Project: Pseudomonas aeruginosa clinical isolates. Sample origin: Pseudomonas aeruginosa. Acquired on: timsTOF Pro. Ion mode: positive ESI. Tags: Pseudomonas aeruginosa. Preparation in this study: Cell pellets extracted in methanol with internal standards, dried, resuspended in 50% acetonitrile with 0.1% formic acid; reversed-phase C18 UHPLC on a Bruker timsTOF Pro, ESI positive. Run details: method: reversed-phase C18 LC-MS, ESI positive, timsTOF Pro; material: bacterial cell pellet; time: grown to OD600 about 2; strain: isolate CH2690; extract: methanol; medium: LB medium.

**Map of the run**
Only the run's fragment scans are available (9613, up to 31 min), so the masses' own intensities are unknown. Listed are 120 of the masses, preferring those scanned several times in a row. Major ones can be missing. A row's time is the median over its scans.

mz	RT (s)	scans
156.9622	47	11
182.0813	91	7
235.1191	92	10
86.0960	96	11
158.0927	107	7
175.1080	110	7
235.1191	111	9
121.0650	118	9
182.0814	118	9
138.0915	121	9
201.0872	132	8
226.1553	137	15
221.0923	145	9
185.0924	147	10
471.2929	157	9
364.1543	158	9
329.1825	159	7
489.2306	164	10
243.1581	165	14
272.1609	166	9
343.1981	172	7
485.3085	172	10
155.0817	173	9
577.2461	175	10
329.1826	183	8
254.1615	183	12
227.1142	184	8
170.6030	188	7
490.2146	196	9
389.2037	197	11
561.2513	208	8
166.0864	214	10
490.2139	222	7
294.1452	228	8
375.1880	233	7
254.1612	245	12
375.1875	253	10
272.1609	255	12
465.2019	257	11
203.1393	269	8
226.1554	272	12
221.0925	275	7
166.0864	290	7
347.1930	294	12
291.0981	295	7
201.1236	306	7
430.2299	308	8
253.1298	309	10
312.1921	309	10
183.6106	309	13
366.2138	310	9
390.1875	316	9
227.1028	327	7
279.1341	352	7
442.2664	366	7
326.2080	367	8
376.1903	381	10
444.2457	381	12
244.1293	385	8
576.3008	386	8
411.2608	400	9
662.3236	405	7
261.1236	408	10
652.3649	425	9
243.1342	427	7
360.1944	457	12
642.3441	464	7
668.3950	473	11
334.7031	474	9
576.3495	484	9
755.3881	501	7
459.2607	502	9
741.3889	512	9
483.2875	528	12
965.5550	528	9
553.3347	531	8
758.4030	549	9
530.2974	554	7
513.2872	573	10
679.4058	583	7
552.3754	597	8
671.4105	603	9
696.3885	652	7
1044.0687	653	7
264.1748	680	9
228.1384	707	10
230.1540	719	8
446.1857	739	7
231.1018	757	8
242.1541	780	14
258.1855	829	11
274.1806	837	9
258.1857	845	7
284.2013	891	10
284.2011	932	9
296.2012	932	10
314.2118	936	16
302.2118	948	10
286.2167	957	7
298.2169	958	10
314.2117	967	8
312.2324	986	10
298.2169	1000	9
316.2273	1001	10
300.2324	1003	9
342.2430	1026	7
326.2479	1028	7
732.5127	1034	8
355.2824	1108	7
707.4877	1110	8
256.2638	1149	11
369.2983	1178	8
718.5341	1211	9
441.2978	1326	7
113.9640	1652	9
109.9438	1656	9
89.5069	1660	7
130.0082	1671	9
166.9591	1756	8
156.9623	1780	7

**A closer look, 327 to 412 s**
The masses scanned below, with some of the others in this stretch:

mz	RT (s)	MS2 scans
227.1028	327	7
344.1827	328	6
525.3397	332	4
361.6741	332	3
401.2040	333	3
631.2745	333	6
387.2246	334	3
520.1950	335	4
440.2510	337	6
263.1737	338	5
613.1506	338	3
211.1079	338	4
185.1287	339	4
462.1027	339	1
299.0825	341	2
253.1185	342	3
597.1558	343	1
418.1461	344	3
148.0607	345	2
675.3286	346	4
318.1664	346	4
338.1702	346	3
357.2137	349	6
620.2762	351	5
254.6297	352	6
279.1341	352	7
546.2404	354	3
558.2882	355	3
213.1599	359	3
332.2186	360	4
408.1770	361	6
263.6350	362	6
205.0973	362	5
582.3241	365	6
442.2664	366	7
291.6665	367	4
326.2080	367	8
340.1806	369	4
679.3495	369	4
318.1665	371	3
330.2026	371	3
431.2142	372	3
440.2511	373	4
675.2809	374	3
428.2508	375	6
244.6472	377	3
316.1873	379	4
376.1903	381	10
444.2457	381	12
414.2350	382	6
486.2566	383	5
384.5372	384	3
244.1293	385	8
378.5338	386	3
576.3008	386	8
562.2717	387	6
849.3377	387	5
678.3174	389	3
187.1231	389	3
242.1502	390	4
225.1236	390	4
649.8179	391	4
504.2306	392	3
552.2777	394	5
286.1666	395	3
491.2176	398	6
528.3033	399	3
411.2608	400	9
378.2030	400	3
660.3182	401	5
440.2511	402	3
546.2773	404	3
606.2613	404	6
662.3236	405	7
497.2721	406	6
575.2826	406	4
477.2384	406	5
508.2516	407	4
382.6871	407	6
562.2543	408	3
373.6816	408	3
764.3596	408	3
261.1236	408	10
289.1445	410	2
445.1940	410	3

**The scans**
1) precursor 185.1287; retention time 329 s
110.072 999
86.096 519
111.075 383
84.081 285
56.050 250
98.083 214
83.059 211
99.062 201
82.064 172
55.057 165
Ion C9H17N2O2+, likely [M+H]+ of C9H16N2O2; structure open.

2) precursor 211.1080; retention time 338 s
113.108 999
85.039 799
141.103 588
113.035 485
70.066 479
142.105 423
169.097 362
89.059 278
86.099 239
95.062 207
Tentative composition C10H15N2O3+.
Peak assignments:
- m/z 70.066 C4H8N+ (loss of C6H7NO3)
- m/z 85.039 C3H5N2O+ (loss of C7H10O2)
- m/z 89.059 C4H9O2+ (loss of C6H6N2O)
- m/z 113.035 C4H5N2O2+ (loss of C6H10O)
- m/z 113.108 C6H13N2+ (loss of C4H2O3)
- m/z 141.103 C7H13N2O+ (loss of C3H2O2)
- m/z 169.097 C8H13N2O2+ (loss of C2H2O)

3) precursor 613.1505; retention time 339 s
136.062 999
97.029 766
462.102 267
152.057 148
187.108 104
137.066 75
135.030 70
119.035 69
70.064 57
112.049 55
Ion C20H26N10O11P+, likely [M+H]+ of C20H25N10O11P; structure open. Likely class: Purine nucleotides.
Possible structures for C20H25N10O11P [M+H]+ (probability):
- Nc1nc2c(ncn2C2OC(CO)C(OP(=O)(O)OCC3OC(n4cnc5c(N)ncnc54)C(O)C3O)C2O)c(=O)[nH]1 (14%)
- Nc1nc2c(ncn2C2OC(CO)C(O)C2OP(=O)(O)OCC2OC(n3cnc4c(N)ncnc43)C(O)C2O)c(=O)[nH]1 (10%)
- Nc1nc2c(ncn2C2OC(COP(=O)(O)OC3C(CO)OC(n4cnc5c(N)ncnc54)C3O)C(O)C2O)c(=O)[nH]1 (8%)
- other (68%)
Peak assignments:
- m/z 70.064 C4H8N+
- m/z 97.029 C5H5O2+
- m/z 135.030 C5H3N4O+
- m/z 136.062 C5H6N5+
- m/z 152.057 C5H6N5O+
- m/z 187.108 C8H15N2O3+

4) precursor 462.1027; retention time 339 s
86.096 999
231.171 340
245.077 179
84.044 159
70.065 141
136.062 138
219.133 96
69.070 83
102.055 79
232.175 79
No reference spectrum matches. No confident formula. Low-mass fragments fit 136.062 C5H6N5+, 102.055 C4H8NO2+, 86.096 C5H12N+, 84.044 C4H6NO+, 70.065 C4H8N+, 69.070 C5H9+.

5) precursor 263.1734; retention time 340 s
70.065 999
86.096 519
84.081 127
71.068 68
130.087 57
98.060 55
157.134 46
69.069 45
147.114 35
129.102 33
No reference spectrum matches. No confident formula. Low-mass fragments fit 130.087 C6H12NO2+, 98.060 C5H8NO+, 86.096 C5H12N+, 84.081 C5H10N+, 70.065 C4H8N+.

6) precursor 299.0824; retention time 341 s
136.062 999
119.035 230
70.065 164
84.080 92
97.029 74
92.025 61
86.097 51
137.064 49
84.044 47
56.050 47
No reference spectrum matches. No confident formula. Low-mass fragments fit 119.035 C5H3N4+, 97.029 C5H5O2+, 92.025 C4H2N3+, 86.097 C5H12N+, 84.080 C5H10N+, 70.065 C4H8N+.

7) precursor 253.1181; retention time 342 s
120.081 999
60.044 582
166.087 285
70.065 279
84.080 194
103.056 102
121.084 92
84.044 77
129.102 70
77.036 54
[M+H]+ of C12H16N2O4; probably Ser-phe, NC(CO)C(=O)NC(Cc1ccccc1)C(=O)O or a near isomer.
Peak assignments:
- m/z 60.044 C2H6NO+ (loss of C10H11NO3)
- m/z 70.065 C4H8N+ (loss of C8H9NO4)
- m/z 84.044 C4H6NO+ (loss of C8H11NO3)
- m/z 84.080 C5H10N+ (loss of C7H7NO4)
- m/z 120.081 C8H10N+ (loss of C4H7NO4)
- m/z 129.102 C6H13N2O+ (loss of C6H4O3)
- m/z 166.087 C9H12NO2+ (loss of C3H5NO2)

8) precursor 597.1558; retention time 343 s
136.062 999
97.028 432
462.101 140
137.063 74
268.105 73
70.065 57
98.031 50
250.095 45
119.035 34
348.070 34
[M+H]+ of C20H25N10O10P; a weak lead is Nc1ncnc2c1ncn2C1OC(COP(=O)(O)OC2C(CO)OC(n3cnc4c(N)ncnc43)C2O)C(O)C1O or something close to it. Likely class: Purine nucleotides.
Possible structures for C20H25N10O10P [M+H]+ (probability):
- Nc1ncnc2c1ncn2C1OC(COP(=O)(O)OC2C(CO)OC(n3cnc4c(N)ncnc43)C2O)C(O)C1O (32%)
- Nc1ncnc2c1ncn2C1OC(COP(=O)(O)OC2C(O)C(CO)OC2n2cnc3c(N)ncnc32)C(O)C1O (10%)
- Nc1ncnc2c1ncn2C1OC(COP(=O)(O)OCC2OC(n3cnc4c(N)ncnc43)C(O)C2O)C(O)C1O (4%)
- COC1OC(n2cnc3c(N)ncnc32)C(O)C1OP(=O)(O)OCC1OC(n2cnc3c(N)ncnc32)C(O)C1O (4%)
- other (50%)
Peak assignments:
- m/z 70.065 C4H8N+
- m/z 97.028 C5H5O2+
- m/z 136.062 C5H6N5+

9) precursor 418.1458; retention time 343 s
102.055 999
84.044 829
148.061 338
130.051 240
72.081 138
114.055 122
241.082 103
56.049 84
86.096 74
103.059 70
Ion C16H24N3O10+, likely [M+H]+ of C16H23N3O10; structure open.
Peak assignments:
- m/z 56.049 C3H6N+
- m/z 72.081 C4H10N+
- m/z 84.044 C4H6NO+
- m/z 86.096 C5H12N+
- m/z 102.055 C4H8NO2+
- m/z 114.055 C5H8NO2+
- m/z 130.051 C5H8NO3+
- m/z 148.061 C5H10NO4+
- m/z 241.082 C10H13N2O5+ (loss of C6H11NO5)

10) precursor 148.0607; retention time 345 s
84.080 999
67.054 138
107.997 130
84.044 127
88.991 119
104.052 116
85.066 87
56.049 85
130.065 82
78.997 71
Tentative composition C5H10NO4+. Possibly formed in the source.

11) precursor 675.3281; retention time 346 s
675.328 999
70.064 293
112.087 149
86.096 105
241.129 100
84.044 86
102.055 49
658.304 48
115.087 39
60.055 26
Tentative composition C27H47N8O12+.
Peak assignments:
- m/z 70.064 C4H8N+
- m/z 84.044 C4H6NO+
- m/z 86.096 C5H12N+
- m/z 102.055 C4H8NO2+
- m/z 112.087 C5H10N3+
- m/z 115.087 C5H11N2O+
- m/z 658.304 C27H44N7O12+ (loss of NH3)
- m/z 675.328 precursor

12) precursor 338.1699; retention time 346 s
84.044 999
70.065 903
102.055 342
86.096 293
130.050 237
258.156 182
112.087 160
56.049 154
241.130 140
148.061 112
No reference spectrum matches. No confident formula. Low-mass fragments fit 130.050 C5H8NO3+, 102.055 C4H8NO2+, 86.096 C5H12N+, 84.044 C4H6NO+, 70.065 C4H8N+, 56.049 C3H6N+.

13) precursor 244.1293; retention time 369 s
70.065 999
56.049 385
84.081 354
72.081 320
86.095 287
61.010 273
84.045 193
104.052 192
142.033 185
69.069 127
Composition C10H18N3O4+; not identified further. Likely class: Carboxylic acids and derivatives. Possibly formed in the source.
Peak assignments:
- m/z 56.049 C3H6N+ (loss of C7H12N2O4)
- m/z 69.069 C5H9+ (loss of C5H9N3O4)
- m/z 70.065 C4H8N+ (loss of C6H10N2O4)
- m/z 72.081 C4H10N+ (loss of C6H8N2O4)
- m/z 84.045 C4H6NO+ (loss of C6H12N2O3)
- m/z 84.081 C5H10N+ (loss of C5H8N2O4)

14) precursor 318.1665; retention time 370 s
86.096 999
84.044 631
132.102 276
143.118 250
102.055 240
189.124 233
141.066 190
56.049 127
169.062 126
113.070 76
Ion C13H24N3O6+, likely [M+H]+ of C13H23N3O6; structure open. Likely class: Carboxylic acids and derivatives.
Possible structures for C13H23N3O6 [M+H]+ (probability):
- Glu-Gly-Leu, CC(C)CC(NC(=O)CNC(=O)C(N)CCC(=O)O)C(=O)O (16%)
- Glu-Gly-Ile, CCC(C)C(NC(=O)CNC(=O)C(N)CCC(=O)O)C(=O)O (8%)
- other (76%)
Peak assignments:
- m/z 56.049 C3H6N+
- m/z 84.044 C4H6NO+
- m/z 86.096 C5H12N+
- m/z 102.055 C4H8NO2+
- m/z 113.070 C5H9N2O+
- m/z 132.102 C6H14NO2+ (loss of C7H10N2O4)
- m/z 141.066 C6H9N2O2+ (loss of C7H15NO4)
- m/z 143.118 C7H15N2O+ (loss of C6H9NO5)
- m/z 189.124 C8H17N2O3+ (loss of C5H7NO3)

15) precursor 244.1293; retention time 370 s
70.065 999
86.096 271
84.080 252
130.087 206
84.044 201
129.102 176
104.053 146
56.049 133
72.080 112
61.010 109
Composition C10H18N3O4+; not identified further. Possibly formed in the source.
Peak assignments:
- m/z 56.049 C3H6N+ (loss of C7H12N2O4)
- m/z 70.065 C4H8N+ (loss of C6H10N2O4)
- m/z 72.080 C4H10N+ (loss of C6H8N2O4)
- m/z 84.044 C4H6NO+ (loss of C6H12N2O3)
- m/z 84.080 C5H10N+ (loss of C5H8N2O4)
- m/z 86.096 C5H12N+ (loss of C5H6N2O4)
- m/z 129.102 C6H13N2O+ (loss of C4H5NO3)
- m/z 130.087 C6H12NO2+ (loss of C4H6N2O2)

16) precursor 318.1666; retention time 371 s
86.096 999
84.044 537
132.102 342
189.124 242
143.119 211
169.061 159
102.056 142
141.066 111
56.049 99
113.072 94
Ion C13H24N3O6+, likely [M+H]+ of C13H23N3O6; structure open. Likely class: Carboxylic acids and derivatives.
Possible structures for C13H23N3O6 [M+H]+ (probability):
- Glu-Gly-Leu, CC(C)CC(NC(=O)CNC(=O)C(N)CCC(=O)O)C(=O)O (16%)
- Glu-Gly-Ile, CCC(C)C(NC(=O)CNC(=O)C(N)CCC(=O)O)C(=O)O (8%)
- other (76%)
Peak assignments:
- m/z 56.049 C3H6N+
- m/z 84.044 C4H6NO+
- m/z 86.096 C5H12N+
- m/z 102.056 C4H8NO2+
- m/z 113.072 C5H9N2O+
- m/z 132.102 C6H14NO2+ (loss of C7H10N2O4)
- m/z 141.066 C6H9N2O2+ (loss of C7H15NO4)
- m/z 143.119 C7H15N2O+ (loss of C6H9NO5)
- m/z 169.061 C7H9N2O3+ (loss of C6H15NO3)
- m/z 189.124 C8H17N2O3+ (loss of C5H7NO3)

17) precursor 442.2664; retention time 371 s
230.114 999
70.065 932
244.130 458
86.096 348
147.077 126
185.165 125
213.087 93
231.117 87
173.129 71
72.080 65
Ion C20H36N5O6+, likely [M+H]+ of C20H35N5O6; structure open.
Possible structures for C20H35N5O6 [M+H]+ (probability):
- CCC(C)C(N)C(=O)NC(C(=O)N1CCCC1C(=O)NC(CC(N)=O)C(=O)O)C(C)C (in silico) (8%)
- CC(C)CC(N)C(=O)NC(C(=O)N1CCCC1C(=O)NC(CC(N)=O)C(=O)O)C(C)C (in silico) (4%)
- other (88%)
Peak assignments:
- m/z 70.065 C4H8N+
- m/z 72.080 C4H10N+
- m/z 86.096 C5H12N+
- m/z 147.077 C5H11N2O3+
- m/z 173.129 C8H17N2O2+
- m/z 185.165 C10H21N2O+
- m/z 213.087 C9H13N2O4+
- m/z 230.114 C9H16N3O4+
- m/z 244.130 C10H18N3O4+ (loss of C10H18N2O2)

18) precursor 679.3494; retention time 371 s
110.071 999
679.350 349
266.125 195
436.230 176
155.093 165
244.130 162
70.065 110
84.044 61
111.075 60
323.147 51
Ion C29H47N10O9+, likely [M+H]+ of C29H46N10O9; structure open.
Possible structures for C29H46N10O9 [M+H]+ (probability):
- CC(C)CC(NC(=O)CNC(=O)C(CCC(N)=O)NC(=O)C(N)Cc1cnc[nH]1)C(=O)N1CCCC1C(=O)NC(CCC(N)=O)C(=O)O (23%)
- CCC(C)C(NC(=O)CNC(=O)C(CCC(N)=O)NC(=O)C(N)Cc1cnc[nH]1)C(=O)N1CCCC1C(=O)NC(CCC(N)=O)C(=O)O (in silico) (7%)
- other (70%)
Peak assignments:
- m/z 70.065 C4H8N+
- m/z 84.044 C4H6NO+
- m/z 110.071 C5H8N3+
- m/z 155.093 C6H11N4O+
- m/z 266.125 C11H16N5O3+
- m/z 679.350 precursor

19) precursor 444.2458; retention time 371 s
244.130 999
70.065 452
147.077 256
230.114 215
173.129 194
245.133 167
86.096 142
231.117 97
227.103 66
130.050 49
Ion C19H34N5O7+, likely [M+H]+ of C19H33N5O7; structure open.
Possible structures for C19H33N5O7 [M+H]+ (probability):
- CCC(C)C(NC(=O)C(N)CO)C(=O)N1CCCC1C(=O)NC(CCC(N)=O)C(=O)O (in silico) (9%)
- CC(C)CC(NC(=O)C(N)CO)C(=O)N1CCCC1C(=O)NC(CCC(N)=O)C(=O)O (in silico) (6%)
- other (85%)
Peak assignments:
- m/z 70.065 C4H8N+
- m/z 86.096 C5H12N+
- m/z 130.050 C5H8NO3+
- m/z 147.077 C5H11N2O3+
- m/z 173.129 C8H17N2O2+
- m/z 227.103 C10H15N2O4+
- m/z 230.114 C9H16N3O4+
- m/z 244.130 C10H18N3O4+

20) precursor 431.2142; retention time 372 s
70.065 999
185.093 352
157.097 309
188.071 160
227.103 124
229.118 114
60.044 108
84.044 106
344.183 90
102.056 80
Ion C18H31N4O8+, likely [M+H]+ of C18H30N4O8; structure open. Likely class: Polypeptides.
Possible structures for C18H30N4O8 [M+H]+ (probability):
- CC(C)C(NC(=O)C(CCC(=O)O)NC(=O)C1CCCN1C(=O)C(N)CO)C(=O)O (in silico) (18%)
- other (82%)
Peak assignments:
- m/z 60.044 C2H6NO+
- m/z 70.065 C4H8N+
- m/z 84.044 C4H6NO+
- m/z 102.056 C4H8NO2+
- m/z 157.097 C7H13N2O2+
- m/z 185.093 C8H13N2O3+
- m/z 188.071 C11H10NO2+
- m/z 227.103 C10H15N2O4+
- m/z 229.118 C10H17N2O4+
- m/z 344.183 C15H26N3O6+ (loss of C3H5NO2)

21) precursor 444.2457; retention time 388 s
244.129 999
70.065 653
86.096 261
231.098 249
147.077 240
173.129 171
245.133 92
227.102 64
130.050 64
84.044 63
Ion C19H34N5O7+, likely [M+H]+ of C19H33N5O7; structure open.
Peak assignments:
- m/z 70.065 C4H8N+
- m/z 84.044 C4H6NO+
- m/z 86.096 C5H12N+
- m/z 130.050 C5H8NO3+
- m/z 147.077 C5H11N2O3+
- m/z 173.129 C8H17N2O2+
- m/z 227.102 C10H15N2O4+
- m/z 231.098 C9H15N2O5+
- m/z 244.129 C10H18N3O4+

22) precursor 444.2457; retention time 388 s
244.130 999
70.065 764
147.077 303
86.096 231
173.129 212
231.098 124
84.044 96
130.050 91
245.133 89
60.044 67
Ion C19H34N5O7+, likely [M+H]+ of C19H33N5O7; structure open.
Peak assignments:
- m/z 60.044 C2H6NO+
- m/z 70.065 C4H8N+
- m/z 84.044 C4H6NO+
- m/z 86.096 C5H12N+
- m/z 130.050 C5H8NO3+
- m/z 147.077 C5H11N2O3+
- m/z 173.129 C8H17N2O2+
- m/z 231.098 C9H15N2O5+
- m/z 244.130 C10H18N3O4+

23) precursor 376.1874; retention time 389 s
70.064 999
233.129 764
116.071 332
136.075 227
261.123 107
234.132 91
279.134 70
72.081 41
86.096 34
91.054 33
Ion C19H26N3O5+, likely [M+H]+ of C19H25N3O5; structure open.
Possible structures for C19H25N3O5 [M+H]+ (probability):
- Pro-Tyr-Pro, O=C(NC(Cc1ccc(O)cc1)C(=O)N1CCCC1C(=O)O)C1CCCN1 (46%)
- Tyr-Pro-Pro, NC(Cc1ccc(O)cc1)C(=O)N1CCCC1C(=O)N1CCCC1C(=O)O (6%)
- other (48%)
Peak assignments:
- m/z 70.064 C4H8N+
- m/z 72.081 C4H10N+
- m/z 116.071 C5H10NO2+
- m/z 136.075 C8H10NO+
- m/z 233.129 C13H17N2O2+ (loss of C6H9NO3)
- m/z 261.123 C14H17N2O3+ (loss of C5H9NO2)
- m/z 279.134 C14H19N2O4+ (loss of C5H7NO)

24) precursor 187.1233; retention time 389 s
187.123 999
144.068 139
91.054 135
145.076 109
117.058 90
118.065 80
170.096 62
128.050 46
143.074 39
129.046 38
Ion C12H15N2+, likely [M+H]+ of C12H14N2; structure open.
Peak assignments:
- m/z 91.054 C7H7+ (loss of C5H8N2)
- m/z 117.058 C8H7N+•
- m/z 118.065 C8H8N+ (loss of C4H7N)
- m/z 128.050 C9H6N+ (loss of C3H9N)
- m/z 129.046 C8H5N2+ (loss of C4H10)
- m/z 144.068 C9H8N2+•
- m/z 145.076 C9H9N2+ (loss of C3H6)
- m/z 170.096 C12H12N+ (loss of NH3)
- m/z 187.123 precursor

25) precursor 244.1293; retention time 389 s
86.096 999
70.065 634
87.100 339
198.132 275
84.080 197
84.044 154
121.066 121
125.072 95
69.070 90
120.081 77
Ion C10H18N3O4+, likely [M+H]+ of C10H17N3O4; structure open.
Peak assignments:
- m/z 69.070 C5H9+ (loss of C5H9N3O4)
- m/z 70.065 C4H8N+ (loss of C6H10N2O4)
- m/z 84.044 C4H6NO+ (loss of C6H12N2O3)
- m/z 84.080 C5H10N+ (loss of C5H8N2O4)
- m/z 86.096 C5H12N+ (loss of C5H6N2O4)
- m/z 120.081 C8H10N+ (loss of C2H8N2O4)
- m/z 125.072 C6H9N2O+ (loss of C4H9NO3)

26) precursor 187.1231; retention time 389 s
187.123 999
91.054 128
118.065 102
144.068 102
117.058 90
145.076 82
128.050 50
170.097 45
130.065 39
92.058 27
Ion C12H15N2+, likely [M+H]+ of C12H14N2; structure open.
Peak assignments:
- m/z 91.054 C7H7+ (loss of C5H8N2)
- m/z 117.058 C8H7N+•
- m/z 118.065 C8H8N+ (loss of C4H7N)
- m/z 128.050 C9H6N+ (loss of C3H9N)
- m/z 130.065 C9H8N+ (loss of C3H7N)
- m/z 144.068 C9H8N2+•
- m/z 145.076 C9H9N2+ (loss of C3H6)
- m/z 170.097 C12H12N+ (loss of NH3)
- m/z 187.123 precursor

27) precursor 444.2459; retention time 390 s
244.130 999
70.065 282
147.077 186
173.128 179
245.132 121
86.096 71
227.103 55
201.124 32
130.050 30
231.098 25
Ion C19H34N5O7+, likely [M+H]+ of C19H33N5O7; structure open.
Possible structures for C19H33N5O7 [M+H]+ (probability):
- CCC(C)C(NC(=O)C(N)CO)C(=O)N1CCCC1C(=O)NC(CCC(N)=O)C(=O)O (in silico) (13%)
- CC(C)CC(NC(=O)C(N)CO)C(=O)N1CCCC1C(=O)NC(CCC(N)=O)C(=O)O (in silico) (6%)
- other (81%)
Peak assignments:
- m/z 70.065 C4H8N+
- m/z 86.096 C5H12N+
- m/z 147.077 C5H11N2O3+
- m/z 173.128 C8H17N2O2+
- m/z 227.103 C10H15N2O4+
- m/z 244.130 C10H18N3O4+

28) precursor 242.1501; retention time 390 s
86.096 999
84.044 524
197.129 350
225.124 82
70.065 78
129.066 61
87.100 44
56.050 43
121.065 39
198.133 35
Composition C11H20N3O3+; not identified further. Likely class: Carboxylic acids and derivatives.
Peak assignments:
- m/z 56.050 C3H6N+ (loss of C8H14N2O3)
- m/z 70.065 C4H8N+ (loss of C7H12N2O3)
- m/z 84.044 C4H6NO+ (loss of C7H14N2O2)
- m/z 86.096 C5H12N+ (loss of C6H8N2O3)
- m/z 129.066 C5H9N2O2+ (loss of C6H11NO)
- m/z 197.129 C10H17N2O2+ (loss of CH3NO)
- m/z 225.124 C11H17N2O3+ (loss of NH3)

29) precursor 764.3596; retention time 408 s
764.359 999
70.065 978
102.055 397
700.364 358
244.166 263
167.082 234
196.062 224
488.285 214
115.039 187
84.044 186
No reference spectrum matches. No confident formula. Low-mass fragments fit 167.082 C8H11N2O2+, 115.039 C5H7O3+, 102.055 C4H8NO2+, 84.044 C4H6NO+, 70.065 C4H8N+.

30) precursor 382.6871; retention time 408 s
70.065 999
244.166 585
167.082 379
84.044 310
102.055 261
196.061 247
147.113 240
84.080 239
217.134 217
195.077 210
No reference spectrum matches. No confident formula. Low-mass fragments fit 167.082 C8H11N2O2+, 147.113 C6H15N2O2+, 102.055 C4H8NO2+, 84.080 C5H10N+, 84.044 C4H6NO+, 70.065 C4H8N+.

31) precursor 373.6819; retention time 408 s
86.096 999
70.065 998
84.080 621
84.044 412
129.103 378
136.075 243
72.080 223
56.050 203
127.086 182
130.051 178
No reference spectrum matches. No confident formula. Low-mass fragments fit 127.086 C6H11N2O+, 86.096 C5H12N+, 84.080 C5H10N+, 72.080 C4H10N+, 70.065 C4H8N+, 56.050 C3H6N+.

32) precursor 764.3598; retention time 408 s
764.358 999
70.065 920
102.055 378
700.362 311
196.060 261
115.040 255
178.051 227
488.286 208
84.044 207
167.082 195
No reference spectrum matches. No confident formula. Low-mass fragments fit 167.082 C8H11N2O2+, 115.040 C5H7O3+, 102.055 C4H8NO2+, 84.044 C4H6NO+, 70.065 C4H8N+.

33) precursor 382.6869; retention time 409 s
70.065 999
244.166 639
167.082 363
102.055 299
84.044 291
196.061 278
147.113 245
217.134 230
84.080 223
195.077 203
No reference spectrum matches. No confident formula. Low-mass fragments fit 167.082 C8H11N2O2+, 147.113 C6H15N2O2+, 102.055 C4H8NO2+, 84.080 C5H10N+, 84.044 C4H6NO+, 70.065 C4H8N+.

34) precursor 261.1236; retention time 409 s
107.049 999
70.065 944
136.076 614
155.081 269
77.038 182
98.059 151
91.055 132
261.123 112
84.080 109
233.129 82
[M+H]+ of C14H16N2O3; probably cyclo(tyrosyl-prolyl), O=C1NC(Cc2ccc(O)cc2)C(=O)N2CCCC12 or a near isomer.
Peak assignments:
- m/z 70.065 C4H8N+ (loss of C10H9NO3)
- m/z 77.038 C6H5+ (loss of C8H12N2O3)
- m/z 91.055 C7H7+ (loss of C7H10N2O3)
- m/z 98.059 C5H8NO+ (loss of C9H9NO2)
- m/z 107.049 C7H7O+ (loss of C7H10N2O2)
- m/z 136.076 C8H10NO+ (loss of C6H7NO2)
- m/z 155.081 C7H11N2O2+ (loss of C7H6O)
- m/z 233.129 C13H17N2O2+ (loss of CO)
- m/z 261.123 precursor

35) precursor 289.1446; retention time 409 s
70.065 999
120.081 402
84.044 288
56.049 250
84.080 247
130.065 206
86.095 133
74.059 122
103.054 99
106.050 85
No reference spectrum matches. No confident formula. Low-mass fragments fit 130.065 C9H8N+, 120.081 C8H10N+, 103.054 C8H7+, 84.044 C4H6NO+, 70.065 C4H8N+.

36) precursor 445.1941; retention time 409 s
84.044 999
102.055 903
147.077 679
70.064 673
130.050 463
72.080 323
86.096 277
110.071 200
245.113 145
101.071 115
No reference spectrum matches. No confident formula. Low-mass fragments fit 147.077 C5H11N2O3+, 130.050 C5H8NO3+, 110.071 C5H8N3+, 102.055 C4H8NO2+, 101.071 C4H9N2O+, 86.096 C5H12N+, 84.044 C4H6NO+.

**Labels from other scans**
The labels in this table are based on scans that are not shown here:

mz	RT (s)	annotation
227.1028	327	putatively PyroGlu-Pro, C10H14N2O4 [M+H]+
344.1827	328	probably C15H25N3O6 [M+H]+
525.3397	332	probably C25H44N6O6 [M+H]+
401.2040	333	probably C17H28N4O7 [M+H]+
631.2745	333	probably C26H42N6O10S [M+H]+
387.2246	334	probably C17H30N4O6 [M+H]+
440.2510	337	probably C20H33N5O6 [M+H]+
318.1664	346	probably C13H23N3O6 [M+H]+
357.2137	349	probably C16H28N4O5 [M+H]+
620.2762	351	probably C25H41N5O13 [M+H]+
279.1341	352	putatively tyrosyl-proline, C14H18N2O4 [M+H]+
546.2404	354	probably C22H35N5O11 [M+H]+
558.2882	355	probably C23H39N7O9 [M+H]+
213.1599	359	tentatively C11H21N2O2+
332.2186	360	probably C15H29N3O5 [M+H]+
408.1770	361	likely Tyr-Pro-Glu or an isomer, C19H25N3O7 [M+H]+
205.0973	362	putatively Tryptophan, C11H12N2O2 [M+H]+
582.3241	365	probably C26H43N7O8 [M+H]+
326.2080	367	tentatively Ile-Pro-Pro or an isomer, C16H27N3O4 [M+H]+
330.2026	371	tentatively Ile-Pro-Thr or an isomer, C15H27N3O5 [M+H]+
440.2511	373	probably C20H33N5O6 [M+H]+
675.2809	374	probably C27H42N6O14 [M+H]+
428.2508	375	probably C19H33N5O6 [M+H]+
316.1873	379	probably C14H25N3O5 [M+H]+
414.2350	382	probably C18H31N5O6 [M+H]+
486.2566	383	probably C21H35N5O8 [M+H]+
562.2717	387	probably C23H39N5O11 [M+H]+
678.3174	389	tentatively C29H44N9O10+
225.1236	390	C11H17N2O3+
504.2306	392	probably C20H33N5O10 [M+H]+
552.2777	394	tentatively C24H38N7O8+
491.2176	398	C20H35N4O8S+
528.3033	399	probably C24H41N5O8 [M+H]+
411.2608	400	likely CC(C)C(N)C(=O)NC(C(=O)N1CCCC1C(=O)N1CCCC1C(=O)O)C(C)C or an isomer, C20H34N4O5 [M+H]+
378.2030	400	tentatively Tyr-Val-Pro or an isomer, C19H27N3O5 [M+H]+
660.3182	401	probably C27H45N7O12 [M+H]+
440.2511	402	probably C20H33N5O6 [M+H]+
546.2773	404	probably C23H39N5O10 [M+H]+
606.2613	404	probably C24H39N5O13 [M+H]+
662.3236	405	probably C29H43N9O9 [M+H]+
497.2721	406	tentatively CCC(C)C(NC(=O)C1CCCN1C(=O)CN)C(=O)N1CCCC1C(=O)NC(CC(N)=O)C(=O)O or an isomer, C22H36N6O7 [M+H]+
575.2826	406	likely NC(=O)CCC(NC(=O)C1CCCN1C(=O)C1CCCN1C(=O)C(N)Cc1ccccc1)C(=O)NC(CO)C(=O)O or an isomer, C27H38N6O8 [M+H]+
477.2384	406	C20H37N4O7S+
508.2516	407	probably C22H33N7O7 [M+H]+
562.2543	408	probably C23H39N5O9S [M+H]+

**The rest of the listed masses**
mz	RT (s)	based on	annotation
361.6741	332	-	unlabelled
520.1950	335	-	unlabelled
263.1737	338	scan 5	unlabelled
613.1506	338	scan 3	probably C20H25N10O11P [M+H]+
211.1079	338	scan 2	tentatively C10H15N2O3+
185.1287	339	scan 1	probably C9H16N2O2 [M+H]+
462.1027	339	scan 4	unlabelled
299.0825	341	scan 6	unlabelled
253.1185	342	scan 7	likely Ser-phe or an isomer, C12H16N2O4 [M+H]+
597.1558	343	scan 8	tentatively Nc1ncnc2c1ncn2C1OC(COP(=O)(O)OC2C(CO)OC(n3cnc4c(N)ncnc43)C2O)C(O)C1O or an isomer, C20H25N10O10P [M+H]+
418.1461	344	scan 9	probably C16H23N3O10 [M+H]+
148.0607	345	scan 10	tentatively C5H10NO4+
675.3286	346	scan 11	tentatively C27H47N8O12+
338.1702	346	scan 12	unlabelled
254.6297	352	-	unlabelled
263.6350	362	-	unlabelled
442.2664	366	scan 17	probably C20H35N5O6 [M+H]+
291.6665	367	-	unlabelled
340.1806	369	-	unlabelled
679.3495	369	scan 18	probably C29H46N10O9 [M+H]+
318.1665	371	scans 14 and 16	probably C13H23N3O6 [M+H]+
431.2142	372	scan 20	probably C18H30N4O8 [M+H]+
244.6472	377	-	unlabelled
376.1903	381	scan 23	probably C19H25N3O5 [M+H]+
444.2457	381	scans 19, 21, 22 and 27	probably C19H33N5O7 [M+H]+
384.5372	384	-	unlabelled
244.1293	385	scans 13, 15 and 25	probably C10H17N3O4 [M+H]+
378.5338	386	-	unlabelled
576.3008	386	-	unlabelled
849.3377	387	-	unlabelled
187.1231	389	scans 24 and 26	probably C12H14N2 [M+H]+
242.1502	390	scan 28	C11H20N3O3+
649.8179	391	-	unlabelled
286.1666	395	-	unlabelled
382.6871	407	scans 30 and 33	unlabelled
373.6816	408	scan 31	unlabelled
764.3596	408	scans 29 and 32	unlabelled
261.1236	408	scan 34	likely cyclo(tyrosyl-prolyl) or an isomer, C14H16N2O3 [M+H]+
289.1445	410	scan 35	unlabelled
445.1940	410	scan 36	unlabelled